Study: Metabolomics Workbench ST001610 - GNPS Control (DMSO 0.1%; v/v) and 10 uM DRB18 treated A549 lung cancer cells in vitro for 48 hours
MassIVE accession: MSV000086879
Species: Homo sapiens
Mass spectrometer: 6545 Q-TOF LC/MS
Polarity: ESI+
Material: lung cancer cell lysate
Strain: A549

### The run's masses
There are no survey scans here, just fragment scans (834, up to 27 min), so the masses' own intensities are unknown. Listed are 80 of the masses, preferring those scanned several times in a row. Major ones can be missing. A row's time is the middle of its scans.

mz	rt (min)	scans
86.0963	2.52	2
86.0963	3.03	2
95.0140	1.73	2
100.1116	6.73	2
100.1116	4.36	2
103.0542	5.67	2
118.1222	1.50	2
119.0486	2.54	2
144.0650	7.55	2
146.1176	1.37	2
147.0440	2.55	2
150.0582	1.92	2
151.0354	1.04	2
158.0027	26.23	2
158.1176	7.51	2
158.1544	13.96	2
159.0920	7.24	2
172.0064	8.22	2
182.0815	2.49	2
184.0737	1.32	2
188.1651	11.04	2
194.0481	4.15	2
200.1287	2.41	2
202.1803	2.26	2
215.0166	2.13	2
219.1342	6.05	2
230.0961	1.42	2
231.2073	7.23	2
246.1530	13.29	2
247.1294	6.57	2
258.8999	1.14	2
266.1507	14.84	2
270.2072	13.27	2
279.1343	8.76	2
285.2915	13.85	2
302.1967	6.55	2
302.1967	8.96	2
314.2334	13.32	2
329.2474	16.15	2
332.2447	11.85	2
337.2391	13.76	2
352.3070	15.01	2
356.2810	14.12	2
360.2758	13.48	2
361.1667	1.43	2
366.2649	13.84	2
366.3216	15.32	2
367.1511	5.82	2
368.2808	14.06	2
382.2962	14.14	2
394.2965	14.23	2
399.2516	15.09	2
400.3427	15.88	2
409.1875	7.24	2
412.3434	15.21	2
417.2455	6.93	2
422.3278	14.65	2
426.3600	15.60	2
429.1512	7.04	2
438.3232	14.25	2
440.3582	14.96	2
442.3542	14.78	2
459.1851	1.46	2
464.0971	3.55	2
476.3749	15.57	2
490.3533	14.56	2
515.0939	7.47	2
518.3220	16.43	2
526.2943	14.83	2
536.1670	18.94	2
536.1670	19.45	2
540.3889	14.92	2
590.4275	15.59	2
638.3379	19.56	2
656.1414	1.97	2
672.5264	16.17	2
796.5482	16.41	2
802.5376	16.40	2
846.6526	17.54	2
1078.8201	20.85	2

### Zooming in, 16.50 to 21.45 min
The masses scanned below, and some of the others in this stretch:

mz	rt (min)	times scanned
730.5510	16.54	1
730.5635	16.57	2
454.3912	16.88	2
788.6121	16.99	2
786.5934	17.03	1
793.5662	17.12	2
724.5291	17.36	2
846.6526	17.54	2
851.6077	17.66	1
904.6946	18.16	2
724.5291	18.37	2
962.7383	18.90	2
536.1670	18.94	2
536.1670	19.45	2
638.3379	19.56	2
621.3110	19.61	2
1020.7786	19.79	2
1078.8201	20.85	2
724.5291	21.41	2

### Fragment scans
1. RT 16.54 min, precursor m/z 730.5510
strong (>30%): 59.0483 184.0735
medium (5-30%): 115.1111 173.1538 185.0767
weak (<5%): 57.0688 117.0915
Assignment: By mass alone: 173.1538 C10H21O2+, 59.0483 C3H7O+.

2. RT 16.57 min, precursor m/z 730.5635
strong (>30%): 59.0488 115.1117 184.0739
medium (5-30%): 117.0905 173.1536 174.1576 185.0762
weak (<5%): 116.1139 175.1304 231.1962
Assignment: By mass alone: 173.1536 C10H21O2+, 115.1117 C7H15O+, 59.0488 C3H7O+.

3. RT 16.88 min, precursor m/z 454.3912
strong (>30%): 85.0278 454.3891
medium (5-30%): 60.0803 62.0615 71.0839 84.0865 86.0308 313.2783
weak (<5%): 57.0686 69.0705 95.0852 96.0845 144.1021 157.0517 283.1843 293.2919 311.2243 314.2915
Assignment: Ion formula C27H52NO4+; adduct and structure open. A better scan would help confirm this. Estimated probability 0.97.
Fragment ions: 454.3891 C27H52NO4+ (precursor) | 144.1021 C7H14NO2+ | 85.0278 C4H5O2+ | 60.0803 C3H10N+

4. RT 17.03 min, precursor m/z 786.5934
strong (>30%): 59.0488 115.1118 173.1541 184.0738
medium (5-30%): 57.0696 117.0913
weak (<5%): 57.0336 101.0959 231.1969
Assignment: By mass alone: 173.1541 C10H21O2+, 117.0913 C6H13O2+, 115.1118 C7H15O+, 59.0488 C3H7O+, 57.0696 C4H9+.

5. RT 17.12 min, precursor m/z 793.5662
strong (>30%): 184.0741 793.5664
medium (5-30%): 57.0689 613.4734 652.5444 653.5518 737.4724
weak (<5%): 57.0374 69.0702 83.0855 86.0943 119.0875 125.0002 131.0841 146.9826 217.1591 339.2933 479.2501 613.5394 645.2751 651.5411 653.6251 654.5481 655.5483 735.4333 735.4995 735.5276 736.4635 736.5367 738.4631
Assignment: Neutral losses: C2H8NO4P to 652.5444. By mass alone: 83.0855 C6H11+, 69.0702 C5H9+, 57.0689 C4H9+.

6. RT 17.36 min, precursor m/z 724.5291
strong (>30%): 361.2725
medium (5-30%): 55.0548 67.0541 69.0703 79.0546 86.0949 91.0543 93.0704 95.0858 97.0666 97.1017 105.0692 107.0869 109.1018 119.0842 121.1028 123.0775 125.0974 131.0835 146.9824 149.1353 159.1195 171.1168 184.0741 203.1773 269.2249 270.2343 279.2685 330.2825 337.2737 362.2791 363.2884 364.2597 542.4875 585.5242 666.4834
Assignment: Ion C41H75NO7P+, likely [M+H]+ of C41H74NO7P; structure open. Estimated probability 0.83. Class: Glycerophospholipids.
Fragment ions: 666.4834 C38H69NO6P+ (loss of C3H6O) | 585.5242 C39H69O3+ | 364.2597 C18H39NO4P+ | 363.2884 C23H39O3+ | 362.2791 C23H38O3+• | 361.2725 C23H37O3+ | 337.2737 C21H37O3+ | 279.2685 C19H35O+ | 269.2249 C20H29+ | 171.1168 C13H15+ | 109.1018 C8H13+ | 105.0692 C8H9+ | 97.1017 C7H13+ | 95.0858 C7H11+ | 93.0704 C7H9+ | 91.0543 C7H7+ | 79.0546 C6H7+ | 69.0703 C5H9+ | 67.0541 C5H7+ | 55.0548 C4H7+

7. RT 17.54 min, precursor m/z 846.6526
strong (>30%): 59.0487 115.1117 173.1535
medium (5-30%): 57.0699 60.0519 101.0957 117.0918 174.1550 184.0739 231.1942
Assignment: By mass alone: 173.1535 C10H21O2+, 115.1117 C7H15O+, 59.0487 C3H7O+, 57.0699 C4H9+.

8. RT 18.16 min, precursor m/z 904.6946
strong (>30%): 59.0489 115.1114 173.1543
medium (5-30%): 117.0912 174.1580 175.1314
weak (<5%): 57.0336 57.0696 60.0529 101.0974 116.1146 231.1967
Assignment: Best ion formula, uncertain: C46H98NO15+. Estimated probability 0.59.
Fragment ions: 117.0912 C6H13O2+ | 115.1114 C7H15O+ | 59.0489 C3H7O+ | 57.0696 C4H9+ | 57.0336 C3H5O+

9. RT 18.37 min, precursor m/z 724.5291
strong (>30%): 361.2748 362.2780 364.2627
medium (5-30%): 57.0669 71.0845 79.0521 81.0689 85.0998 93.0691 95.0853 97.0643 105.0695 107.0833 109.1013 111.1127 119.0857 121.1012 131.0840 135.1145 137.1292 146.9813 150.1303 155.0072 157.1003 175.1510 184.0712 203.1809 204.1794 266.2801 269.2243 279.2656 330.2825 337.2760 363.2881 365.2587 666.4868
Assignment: Likely the lipid PE O-36:5 (C41H74NO7P, [M+H]+). Estimated probability 0.83.
Fragment ions: 666.4868 C38H69NO6P+ (loss of C3H6O) | 364.2627 C25H34NO+ | 363.2881 C23H39O3+ | 361.2748 C23H37O3+ | 337.2760 C24H35N+• | 157.1003 C12H13+ | 121.1012 C9H13+ | 119.0857 C9H11+ | 109.1013 C8H13+ | 105.0695 C8H9+ | 97.0643 C6H9O+ | 95.0853 C7H11+ | 93.0691 C7H9+ | 81.0689 C6H9+ | 71.0845 C5H11+

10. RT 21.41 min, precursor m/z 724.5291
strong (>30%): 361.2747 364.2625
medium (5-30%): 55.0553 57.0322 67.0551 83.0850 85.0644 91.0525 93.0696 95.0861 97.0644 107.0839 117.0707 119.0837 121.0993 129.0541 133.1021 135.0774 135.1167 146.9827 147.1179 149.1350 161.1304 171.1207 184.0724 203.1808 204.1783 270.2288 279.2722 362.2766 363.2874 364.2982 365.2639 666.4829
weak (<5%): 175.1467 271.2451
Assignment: Ion C41H75NO7P+, likely [M+H]+ of C41H74NO7P; structure open. Estimated probability 0.85.
Fragment ions: 666.4829 C38H69NO6P+ (loss of C3H6O) | 363.2874 C23H39O3+ | 361.2747 C23H37O3+ | 184.0724 C5H15NO4P+ | 135.1167 C10H15+ | 129.0541 C6H9O3+ | 97.0644 C6H9O+ | 95.0861 C7H11+ | 93.0696 C7H9+ | 85.0644 C5H9O+ | 83.0850 C6H11+

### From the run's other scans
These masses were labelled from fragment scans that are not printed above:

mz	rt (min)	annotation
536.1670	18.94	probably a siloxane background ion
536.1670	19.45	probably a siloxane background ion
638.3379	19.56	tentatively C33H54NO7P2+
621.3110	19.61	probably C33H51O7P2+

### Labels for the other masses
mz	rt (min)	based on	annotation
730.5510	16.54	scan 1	unknown
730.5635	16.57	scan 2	unknown
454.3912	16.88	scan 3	probably C27H52NO4+
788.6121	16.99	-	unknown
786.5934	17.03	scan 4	unknown
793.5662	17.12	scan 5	unknown
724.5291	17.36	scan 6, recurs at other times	probably C41H74NO7P [M+H]+ (perhaps background, or a peak's tail)
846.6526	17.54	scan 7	unknown
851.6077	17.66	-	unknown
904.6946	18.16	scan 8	tentatively C46H98NO15+
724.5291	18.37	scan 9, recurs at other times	likely PE O-36:5, C41H74NO7P [M+H]+ (perhaps background, or a peak's tail)
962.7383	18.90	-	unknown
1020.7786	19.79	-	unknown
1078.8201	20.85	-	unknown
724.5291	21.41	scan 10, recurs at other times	probably C41H74NO7P [M+H]+ (perhaps background, or a peak's tail)